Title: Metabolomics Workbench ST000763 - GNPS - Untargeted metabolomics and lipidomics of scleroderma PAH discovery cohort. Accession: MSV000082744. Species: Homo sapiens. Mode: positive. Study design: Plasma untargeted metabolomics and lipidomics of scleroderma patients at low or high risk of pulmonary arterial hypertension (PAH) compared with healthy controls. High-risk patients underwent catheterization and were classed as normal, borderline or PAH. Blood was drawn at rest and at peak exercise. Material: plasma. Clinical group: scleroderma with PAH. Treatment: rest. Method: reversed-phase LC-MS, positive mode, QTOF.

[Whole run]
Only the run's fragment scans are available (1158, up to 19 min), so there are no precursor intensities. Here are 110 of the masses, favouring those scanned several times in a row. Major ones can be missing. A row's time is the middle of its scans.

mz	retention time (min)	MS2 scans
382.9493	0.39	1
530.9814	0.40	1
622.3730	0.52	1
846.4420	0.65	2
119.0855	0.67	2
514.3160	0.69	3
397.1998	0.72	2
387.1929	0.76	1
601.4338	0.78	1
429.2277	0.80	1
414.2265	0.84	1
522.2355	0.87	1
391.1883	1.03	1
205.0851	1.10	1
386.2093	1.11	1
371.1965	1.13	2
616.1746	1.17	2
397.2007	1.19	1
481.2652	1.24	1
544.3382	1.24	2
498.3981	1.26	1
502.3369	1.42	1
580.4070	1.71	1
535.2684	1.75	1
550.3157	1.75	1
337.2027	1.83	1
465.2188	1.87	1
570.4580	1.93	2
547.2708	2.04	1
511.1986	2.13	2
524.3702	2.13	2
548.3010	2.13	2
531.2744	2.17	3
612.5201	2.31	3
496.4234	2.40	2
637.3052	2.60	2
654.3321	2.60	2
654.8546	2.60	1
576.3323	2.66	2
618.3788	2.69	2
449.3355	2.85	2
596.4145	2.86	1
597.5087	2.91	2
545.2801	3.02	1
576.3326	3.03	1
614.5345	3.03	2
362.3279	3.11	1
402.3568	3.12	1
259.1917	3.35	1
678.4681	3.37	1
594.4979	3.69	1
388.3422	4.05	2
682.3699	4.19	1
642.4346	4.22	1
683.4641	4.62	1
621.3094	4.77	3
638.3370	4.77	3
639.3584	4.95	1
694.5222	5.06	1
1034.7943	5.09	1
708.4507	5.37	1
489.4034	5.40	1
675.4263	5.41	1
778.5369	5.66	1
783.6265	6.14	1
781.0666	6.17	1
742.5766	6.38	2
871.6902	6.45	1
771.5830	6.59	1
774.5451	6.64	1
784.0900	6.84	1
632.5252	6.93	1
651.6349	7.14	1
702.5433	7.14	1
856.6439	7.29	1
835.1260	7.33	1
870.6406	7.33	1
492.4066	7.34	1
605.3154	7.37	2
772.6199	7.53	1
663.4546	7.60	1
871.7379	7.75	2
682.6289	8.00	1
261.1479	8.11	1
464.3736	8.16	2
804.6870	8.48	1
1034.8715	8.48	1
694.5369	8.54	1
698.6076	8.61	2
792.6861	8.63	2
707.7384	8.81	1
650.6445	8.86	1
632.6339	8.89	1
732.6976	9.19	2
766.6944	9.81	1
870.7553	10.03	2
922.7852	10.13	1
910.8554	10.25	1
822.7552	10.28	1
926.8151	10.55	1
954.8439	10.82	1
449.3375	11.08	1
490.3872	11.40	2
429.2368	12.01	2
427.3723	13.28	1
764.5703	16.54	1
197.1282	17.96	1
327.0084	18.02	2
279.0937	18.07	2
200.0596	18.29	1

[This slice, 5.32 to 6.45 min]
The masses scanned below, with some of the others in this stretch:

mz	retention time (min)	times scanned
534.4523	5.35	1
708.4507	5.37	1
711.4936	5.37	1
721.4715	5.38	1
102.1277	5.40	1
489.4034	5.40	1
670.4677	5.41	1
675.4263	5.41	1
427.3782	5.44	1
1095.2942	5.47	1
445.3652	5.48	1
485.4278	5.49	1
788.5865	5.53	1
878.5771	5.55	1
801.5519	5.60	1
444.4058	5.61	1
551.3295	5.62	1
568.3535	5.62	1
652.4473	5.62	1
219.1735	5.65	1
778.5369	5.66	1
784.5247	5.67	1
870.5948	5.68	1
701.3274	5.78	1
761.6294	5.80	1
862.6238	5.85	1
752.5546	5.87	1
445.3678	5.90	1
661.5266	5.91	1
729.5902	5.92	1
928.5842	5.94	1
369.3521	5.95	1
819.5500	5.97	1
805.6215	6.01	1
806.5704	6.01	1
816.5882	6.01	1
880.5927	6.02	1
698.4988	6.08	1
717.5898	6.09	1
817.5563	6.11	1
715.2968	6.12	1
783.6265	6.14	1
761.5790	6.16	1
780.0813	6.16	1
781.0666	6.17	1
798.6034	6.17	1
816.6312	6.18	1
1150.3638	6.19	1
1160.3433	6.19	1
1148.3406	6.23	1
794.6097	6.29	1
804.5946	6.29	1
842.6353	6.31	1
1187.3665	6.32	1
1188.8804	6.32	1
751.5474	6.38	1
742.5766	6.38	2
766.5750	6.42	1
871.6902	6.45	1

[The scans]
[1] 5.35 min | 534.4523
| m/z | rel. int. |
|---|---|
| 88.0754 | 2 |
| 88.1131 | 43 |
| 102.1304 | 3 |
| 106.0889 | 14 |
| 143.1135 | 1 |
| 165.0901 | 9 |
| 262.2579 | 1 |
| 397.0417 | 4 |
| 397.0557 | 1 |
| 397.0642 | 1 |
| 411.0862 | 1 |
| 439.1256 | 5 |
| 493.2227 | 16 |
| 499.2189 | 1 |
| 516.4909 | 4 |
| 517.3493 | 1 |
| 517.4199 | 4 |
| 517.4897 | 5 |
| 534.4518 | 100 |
Tentative composition C33H60NO4+. This scan alone may not settle the call. Confidence 0.75.
Fragment ions: 534.4518 = C33H60NO4+ precursor | 165.0901 = C10H13O2+ | 88.1131 = C5H14N+ | 88.0754 = C4H10NO+

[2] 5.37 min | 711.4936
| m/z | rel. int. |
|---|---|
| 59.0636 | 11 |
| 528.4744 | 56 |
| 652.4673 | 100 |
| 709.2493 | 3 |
Tentative composition C42H67N2O7+. Another ion of the same compound would help confirm this. Confidence 0.82.
Fragment ions: 652.4673 = C41H64O6+•

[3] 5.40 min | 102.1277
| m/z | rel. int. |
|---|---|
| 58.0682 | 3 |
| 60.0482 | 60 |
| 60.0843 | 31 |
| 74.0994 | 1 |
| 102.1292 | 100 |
Tentative composition C6H16N+.

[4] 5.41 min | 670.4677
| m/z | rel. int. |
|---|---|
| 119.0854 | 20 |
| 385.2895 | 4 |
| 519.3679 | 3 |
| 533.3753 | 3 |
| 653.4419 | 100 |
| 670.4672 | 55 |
Ion C40H64NO7+, likely [M+NH4]+ of C40H60O7; structure open. Confidence 0.79.
Fragment ions: 670.4672 = C40H64NO7+ precursor | 653.4419 = C40H61O7+ (NH3 lost) | 119.0854 = C9H11+

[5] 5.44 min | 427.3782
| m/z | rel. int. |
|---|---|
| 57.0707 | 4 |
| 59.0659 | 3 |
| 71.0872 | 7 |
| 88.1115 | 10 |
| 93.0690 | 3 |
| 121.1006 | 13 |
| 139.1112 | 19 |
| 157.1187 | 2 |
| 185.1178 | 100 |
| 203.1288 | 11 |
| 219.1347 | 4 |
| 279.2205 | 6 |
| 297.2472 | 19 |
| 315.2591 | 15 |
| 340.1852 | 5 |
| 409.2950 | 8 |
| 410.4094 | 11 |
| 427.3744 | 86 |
Ranked ion formulas (unconfirmed): C26H51O4+ 0.69. The first would be C26H50O4 as [M+H]+. Assuming C26H51O4+: assigned product ions: 203.1288 C10H19O4+, 185.1178 C10H17O3+, 139.1112 C9H15O+, 121.1006 C9H13+. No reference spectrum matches.

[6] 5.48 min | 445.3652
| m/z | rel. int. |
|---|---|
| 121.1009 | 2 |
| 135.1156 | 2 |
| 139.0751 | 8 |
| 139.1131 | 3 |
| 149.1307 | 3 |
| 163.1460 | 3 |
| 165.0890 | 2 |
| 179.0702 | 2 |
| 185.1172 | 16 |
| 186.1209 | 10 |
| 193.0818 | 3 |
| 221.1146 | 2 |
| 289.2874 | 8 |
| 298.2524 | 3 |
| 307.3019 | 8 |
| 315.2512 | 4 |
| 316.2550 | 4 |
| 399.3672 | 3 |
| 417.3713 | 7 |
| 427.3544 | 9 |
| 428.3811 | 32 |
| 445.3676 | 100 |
Tentative composition C29H49O3+. This scan alone may not settle the call.

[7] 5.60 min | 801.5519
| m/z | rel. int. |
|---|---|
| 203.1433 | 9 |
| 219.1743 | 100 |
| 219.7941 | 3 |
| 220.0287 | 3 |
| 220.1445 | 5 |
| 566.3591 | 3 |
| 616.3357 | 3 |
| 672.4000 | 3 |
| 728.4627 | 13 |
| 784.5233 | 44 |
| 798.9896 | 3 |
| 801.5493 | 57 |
[M+NH4]+ of C48H69N3O6; best candidate, uncertain: Irganox 3114, CC(C)(C)c1cc(Cn2c(=O)n(Cc3cc(C(C)(C)C)c(O)c(C(C)(C)C)c3)c(=O)n(Cc3cc(C(C)(C)C)c(O)c(C(C)(C)C)c3)c2=O)cc(C(C)(C)C)c1O. Confidence 0.66. Likely class: Benzene and substituted derivatives.
Candidates for C48H69N3O6 [M+NH4]+, with the chance of each: Irganox 3114, CC(C)(C)c1cc(Cn2c(=O)n(Cc3cc(C(C)(C)C)c(O)c(C(C)(C)C)c3)c(=O)n(Cc3cc(C(C)(C)C)c(O)c(C(C)(C)C)c3)c2=O)cc(C(C)(C)C)c1O (66%) | not listed (34%)
Fragment ions: 801.5493 = C48H73N4O6+ precursor | 784.5233 = C48H70N3O6+ (NH3 lost) | 728.4627 = C44H62N3O6+ (C4H11N lost) | 220.1445 = C12H18N3O+ | 219.1743 = C15H23O+ | 203.1433 = C14H19O+

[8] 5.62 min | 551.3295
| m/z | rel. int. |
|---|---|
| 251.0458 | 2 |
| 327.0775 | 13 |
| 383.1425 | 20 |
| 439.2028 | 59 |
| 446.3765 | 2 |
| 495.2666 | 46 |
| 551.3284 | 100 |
[M+H]+ of C34H47O4P; best candidate, uncertain: bis(2,4-ditert-butylphenyl) phenyl phosphate, CC(C)(C)c1ccc(OP(=O)(Oc2ccccc2)Oc2ccc(C(C)(C)C)cc2C(C)(C)C)c(C(C)(C)C)c1. Confidence 0.55. Likely class: Organic phosphoric acids and derivatives.
Candidates for C34H47O4P [M+H]+, with the chance of each: bis(2,4-ditert-butylphenyl) phenyl phosphate, CC(C)(C)c1ccc(OP(=O)(Oc2ccccc2)Oc2ccc(C(C)(C)C)cc2C(C)(C)C)c(C(C)(C)C)c1 (55%) | not listed (45%)
Fragment ions: 551.3284 = C34H48O4P+ precursor | 495.2666 = C30H40O4P+ (C4H8 lost) | 439.2028 = C26H32O4P+ | 383.1425 = C22H24O4P+ | 327.0775 = C18H16O4P+

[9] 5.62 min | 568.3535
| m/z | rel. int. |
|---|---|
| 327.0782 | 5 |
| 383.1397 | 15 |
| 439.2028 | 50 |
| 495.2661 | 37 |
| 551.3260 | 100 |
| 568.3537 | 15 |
Elutes with scan 8, and the two masses fit one molecule, C34H47O4P, as [M+H]+ there and [M+NH4]+ here. That would make the ion C34H51NO4P+.
Candidates for C34H47O4P [M+NH4]+, with the chance of each: bis(2,4-ditert-butylphenyl) phenyl phosphate, CC(C)(C)c1ccc(OP(=O)(Oc2ccccc2)Oc2ccc(C(C)(C)C)cc2C(C)(C)C)c(C(C)(C)C)c1 (22%) | CC(C)(C)c1ccc(OP(=O)(Oc2ccc(C(C)(C)C)cc2)Oc2ccc(C(C)(C)C)cc2C(C)(C)C)cc1 (in silico) (12%) | not listed (66%)
Fragment ions: 568.3537 = C34H51NO4P+ precursor | 551.3260 = C34H48O4P+ (NH3 lost) | 495.2661 = C30H40O4P+ (C4H11N lost) | 439.2028 = C26H32O4P+ | 383.1397 = C22H24O4P+ | 327.0782 = C18H16O4P+

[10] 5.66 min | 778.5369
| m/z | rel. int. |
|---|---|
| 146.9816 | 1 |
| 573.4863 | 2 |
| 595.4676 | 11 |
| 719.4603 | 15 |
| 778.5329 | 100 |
Tentative composition C42H78NNaO8P+. Confidence 0.51.
Fragment ions: 778.5329 = C42H78NNaO8P+ precursor | 719.4603 = C39H69NaO8P+ (C3H9N lost) | 146.9816 = C2H5NaO4P+

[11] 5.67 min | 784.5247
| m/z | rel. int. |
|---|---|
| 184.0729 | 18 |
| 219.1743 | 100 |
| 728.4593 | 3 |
Comes out with scan 7, and the two masses fit one molecule, C48H69N3O6, as [M+NH4]+ there and [M+H]+ here. [M+H]+ of C48H69N3O6; best candidate, uncertain: Irganox 3114, CC(C)(C)c1cc(Cn2c(=O)n(Cc3cc(C(C)(C)C)c(O)c(C(C)(C)C)c3)c(=O)n(Cc3cc(C(C)(C)C)c(O)c(C(C)(C)C)c3)c2=O)cc(C(C)(C)C)c1O. Confidence 0.60.
Candidates for C48H69N3O6 [M+H]+, with the chance of each: Irganox 3114, CC(C)(C)c1cc(Cn2c(=O)n(Cc3cc(C(C)(C)C)c(O)c(C(C)(C)C)c3)c(=O)n(Cc3cc(C(C)(C)C)c(O)c(C(C)(C)C)c3)c2=O)cc(C(C)(C)C)c1O (60%) | CC(C)(C)c1cc(Cn2c(=O)n(Cc3cc(C(C)(C)C)c(O)c(C(C)(C)C)c3)c(=O)n(Cc3ccc(C(C)(C)C)c(O)c3C(C)(C)C)c2=O)cc(C(C)(C)C)c1O (3%) | not listed (37%)
Fragment ions: 219.1743 = C15H23O+

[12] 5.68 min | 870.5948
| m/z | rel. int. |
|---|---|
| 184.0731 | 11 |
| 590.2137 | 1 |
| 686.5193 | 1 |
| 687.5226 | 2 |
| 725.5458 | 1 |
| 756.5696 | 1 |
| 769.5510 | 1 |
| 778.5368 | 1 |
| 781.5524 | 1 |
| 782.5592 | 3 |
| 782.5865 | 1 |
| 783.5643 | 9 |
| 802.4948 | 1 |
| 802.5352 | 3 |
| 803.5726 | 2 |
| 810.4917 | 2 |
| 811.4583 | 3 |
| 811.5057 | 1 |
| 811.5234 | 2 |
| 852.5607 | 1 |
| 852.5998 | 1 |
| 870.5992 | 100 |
Tentative composition C51H85NO8P+.
Fragment ions: 870.5992 = C51H85NO8P+ precursor | 811.5234 = C48H76O8P+ (C3H9N lost) | 802.5352 = C46H77NO8P+ (C5H8 lost) | 782.5865 = C48H81NO5P+ (C3H4O3 lost) | 781.5524 = C48H78O6P+ (C3H7NO2 lost) | 778.5368 = C44H77NO8P+ (C7H8 lost) | 769.5510 = C47H78O6P+ | 756.5696 = C46H79NO5P+ | 184.0731 = C5H15NO4P+

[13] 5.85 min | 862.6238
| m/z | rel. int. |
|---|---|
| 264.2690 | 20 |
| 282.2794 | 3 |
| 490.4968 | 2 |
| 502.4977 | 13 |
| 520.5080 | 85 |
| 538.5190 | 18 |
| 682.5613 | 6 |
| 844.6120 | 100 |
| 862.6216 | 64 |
Tentatively the lipid Hex2Cer 34:1;O2 (C46H87NO13, [M+H]+). Confidence 0.67.
Fragment ions: 862.6216 = C46H88NO13+ precursor | 844.6120 = C46H86NO12+ (H2O lost) | 682.5613 = C40H76NO7+ | 538.5190 = C34H68NO3+ | 520.5080 = C34H66NO2+ | 502.4977 = C34H64NO+ | 264.2690 = C18H34N+

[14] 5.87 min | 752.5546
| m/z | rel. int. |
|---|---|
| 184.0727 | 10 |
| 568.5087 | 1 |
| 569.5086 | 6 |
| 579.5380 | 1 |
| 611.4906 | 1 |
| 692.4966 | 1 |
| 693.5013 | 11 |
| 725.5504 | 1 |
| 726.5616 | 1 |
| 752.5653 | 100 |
Tentative composition C43H79NO7P+. Confidence 0.85.
Fragment ions: 752.5653 = C43H79NO7P+ precursor | 725.5504 = C42H78O7P+ (HCN lost) | 568.5087 = C38H66NO2+ | 184.0727 = C5H15NO4P+

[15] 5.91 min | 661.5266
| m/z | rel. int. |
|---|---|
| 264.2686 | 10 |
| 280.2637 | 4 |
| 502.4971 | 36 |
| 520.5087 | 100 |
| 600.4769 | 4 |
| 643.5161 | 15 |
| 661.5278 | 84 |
Likely the lipid PE-Cer 34:1;O2 (C36H73N2O6P, [M+H]+). Confidence 0.73.
Fragment ions: 661.5278 = C36H74N2O6P+ precursor | 643.5161 = C36H72N2O5P+ (H2O lost) | 600.4769 = C34H67NO5P+ (C2H7NO lost) | 520.5087 = C34H66NO2+ | 502.4971 = C34H64NO+ | 280.2637 = C18H34NO+ | 264.2686 = C18H34N+

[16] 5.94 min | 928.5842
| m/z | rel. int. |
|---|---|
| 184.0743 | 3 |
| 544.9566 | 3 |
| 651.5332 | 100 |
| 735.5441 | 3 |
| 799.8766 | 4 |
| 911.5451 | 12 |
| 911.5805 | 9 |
Ion C49H87NO13P+, likely [M+NH4]+ of C49H83O13P; structure open. Confidence 0.98. Likely class: Glycerophospholipids.

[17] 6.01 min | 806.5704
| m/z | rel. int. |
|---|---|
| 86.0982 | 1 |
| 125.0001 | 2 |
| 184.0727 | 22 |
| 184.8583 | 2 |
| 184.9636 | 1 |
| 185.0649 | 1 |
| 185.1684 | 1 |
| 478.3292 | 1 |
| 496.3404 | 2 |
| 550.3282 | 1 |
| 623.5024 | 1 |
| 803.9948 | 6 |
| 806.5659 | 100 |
phosphatidylcholine; PC 38:6; C46H80NO8P; [M+H]+.
Fragment ions: 806.5659 = C46H81NO8P+ precursor | 184.0727 = C5H15NO4P+ | 125.0001 = C2H6O4P+

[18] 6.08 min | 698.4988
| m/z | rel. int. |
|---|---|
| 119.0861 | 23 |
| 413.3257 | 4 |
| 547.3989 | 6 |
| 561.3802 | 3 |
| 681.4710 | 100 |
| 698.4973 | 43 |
Tentative composition C42H68NO7+. Confidence 0.58.
Candidates for C42H64O7 [M+NH4]+, with the chance of each: CCCCCCCCCCCCCCCCCC(=O)OCC(O)C1OC(c2ccc(C)c(C)c2)OC2COC(c3ccc(C)c(C)c3)OC21 (14%) | not listed (86%)
Fragment ions: 698.4973 = C42H68NO7+ precursor | 681.4710 = C42H65O7+ (NH3 lost) | 547.3989 = C33H55O6+ | 119.0861 = C9H11+

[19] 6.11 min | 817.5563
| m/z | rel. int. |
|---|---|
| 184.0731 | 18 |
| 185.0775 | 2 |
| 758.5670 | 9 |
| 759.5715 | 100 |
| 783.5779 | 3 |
Tentative composition C45H80NNaO8P+. What was isolated is the M+1 isotope of that ion.

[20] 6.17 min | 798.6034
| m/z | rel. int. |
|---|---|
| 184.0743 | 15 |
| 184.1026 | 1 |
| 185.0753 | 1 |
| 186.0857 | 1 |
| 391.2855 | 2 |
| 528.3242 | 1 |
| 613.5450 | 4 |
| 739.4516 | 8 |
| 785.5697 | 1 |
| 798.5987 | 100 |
Tentative composition C45H85NO8P+. Confidence 0.72.
Fragment ions: 798.5987 = C45H85NO8P+ precursor | 391.2855 = C24H39O4+ | 184.0743 = C5H15NO4P+

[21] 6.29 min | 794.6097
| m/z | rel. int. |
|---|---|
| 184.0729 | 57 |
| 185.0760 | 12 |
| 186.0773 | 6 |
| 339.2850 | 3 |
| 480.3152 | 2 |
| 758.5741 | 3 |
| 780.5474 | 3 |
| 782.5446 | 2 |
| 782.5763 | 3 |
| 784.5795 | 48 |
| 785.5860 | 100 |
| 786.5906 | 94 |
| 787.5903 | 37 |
ether phosphatidylcholine; PC O-38:5; C46H84NO7P; [M+H]+.
Fragment ions: 184.0729 = C5H15NO4P+

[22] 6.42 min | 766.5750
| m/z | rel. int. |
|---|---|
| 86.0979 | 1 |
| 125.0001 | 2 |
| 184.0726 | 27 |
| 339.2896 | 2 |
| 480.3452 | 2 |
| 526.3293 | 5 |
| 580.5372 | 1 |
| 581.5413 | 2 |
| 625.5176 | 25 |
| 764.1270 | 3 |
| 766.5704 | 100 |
Level 3: PC O-36:5 | C44H80NO7P | [M+H]+.
Fragment ions: 766.5704 = C44H81NO7P+ precursor | 526.3293 = C28H49NO6P+ | 480.3452 = C24H51NO6P+ | 339.2896 = C21H39O3+ | 184.0726 = C5H15NO4P+ | 125.0001 = C2H6O4P+

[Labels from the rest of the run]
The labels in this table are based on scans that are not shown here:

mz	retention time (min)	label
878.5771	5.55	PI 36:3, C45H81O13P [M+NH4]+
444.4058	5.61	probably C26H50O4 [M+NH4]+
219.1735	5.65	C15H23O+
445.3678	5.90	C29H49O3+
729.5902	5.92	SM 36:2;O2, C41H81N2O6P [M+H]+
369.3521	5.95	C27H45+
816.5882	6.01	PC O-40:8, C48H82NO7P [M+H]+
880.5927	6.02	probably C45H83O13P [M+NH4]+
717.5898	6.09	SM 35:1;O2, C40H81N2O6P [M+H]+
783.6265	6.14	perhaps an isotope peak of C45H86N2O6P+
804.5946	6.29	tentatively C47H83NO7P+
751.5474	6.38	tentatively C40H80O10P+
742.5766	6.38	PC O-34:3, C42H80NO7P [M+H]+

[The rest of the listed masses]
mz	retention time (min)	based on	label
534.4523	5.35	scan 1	tentatively C33H60NO4+
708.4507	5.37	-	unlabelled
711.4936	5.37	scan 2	tentatively C42H67N2O7+
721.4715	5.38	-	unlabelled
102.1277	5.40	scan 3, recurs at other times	tentatively C6H16N+ (perhaps background, or a peak's tail)
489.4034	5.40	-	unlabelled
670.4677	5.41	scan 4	probably C40H60O7 [M+NH4]+
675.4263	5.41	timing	probably [M+Na]+ of the molecule that gives 670.4677 (C40H60O7)
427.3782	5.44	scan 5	unlabelled
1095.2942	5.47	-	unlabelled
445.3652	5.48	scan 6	tentatively C29H49O3+
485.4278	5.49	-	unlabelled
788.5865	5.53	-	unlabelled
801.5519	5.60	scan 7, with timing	probably [M+NH4]+ of the molecule that gives 784.5247 (tentatively Irganox 3114), usually a lab contaminant
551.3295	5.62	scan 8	tentatively bis(2,4-ditert-butylphenyl) phenyl phosphate, C34H47O4P [M+H]+, usually a lab contaminant
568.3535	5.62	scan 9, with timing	probably [M+NH4]+ of the molecule that gives 551.3295 (tentatively bis(2,4-ditert-butylphenyl) phenyl phosphate), usually a lab contaminant
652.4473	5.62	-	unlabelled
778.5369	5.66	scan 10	tentatively C42H78NNaO8P+
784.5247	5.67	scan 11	tentatively Irganox 3114, C48H69N3O6 [M+H]+, usually a lab contaminant
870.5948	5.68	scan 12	tentatively C51H85NO8P+
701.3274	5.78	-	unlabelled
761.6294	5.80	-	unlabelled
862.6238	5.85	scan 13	tentatively Hex2Cer 34:1;O2, C46H87NO13 [M+H]+
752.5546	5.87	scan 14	tentatively C43H79NO7P+
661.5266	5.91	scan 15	likely PE-Cer 34:1;O2, C36H73N2O6P [M+H]+
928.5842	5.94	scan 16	probably C49H83O13P [M+NH4]+
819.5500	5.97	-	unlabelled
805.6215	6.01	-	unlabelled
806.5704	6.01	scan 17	PC 38:6, C46H80NO8P [M+H]+
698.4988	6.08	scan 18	tentatively C42H68NO7+
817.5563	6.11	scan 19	perhaps an isotope peak of C45H80NNaO8P+
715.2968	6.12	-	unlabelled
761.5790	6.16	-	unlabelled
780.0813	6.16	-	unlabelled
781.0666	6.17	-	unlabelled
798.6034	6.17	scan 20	tentatively C45H85NO8P+
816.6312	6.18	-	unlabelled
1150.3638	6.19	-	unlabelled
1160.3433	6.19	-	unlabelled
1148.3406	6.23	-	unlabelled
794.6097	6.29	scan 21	PC O-38:5, C46H84NO7P [M+H]+
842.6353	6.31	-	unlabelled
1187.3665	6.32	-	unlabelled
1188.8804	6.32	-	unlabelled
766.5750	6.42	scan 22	PC O-36:5, C44H80NO7P [M+H]+
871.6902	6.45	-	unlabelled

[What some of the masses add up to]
- At 5.41 min, 2 masses probably come from one molecule, C40H60O7: 670.4677 [M+NH4]+ and 675.4263 [M+Na]+.
- At 5.62 min, 2 masses probably come from one molecule, tentatively bis(2,4-ditert-butylphenyl) phenyl phosphate (C34H47O4P), usually a lab contaminant: 551.3295 [M+H]+ and 568.3535 [M+NH4]+.
- At 5.67 min, 2 masses probably come from one molecule, tentatively Irganox 3114 (C48H69N3O6), usually a lab contaminant: 784.5247 [M+H]+ and 801.5519 [M+NH4]+.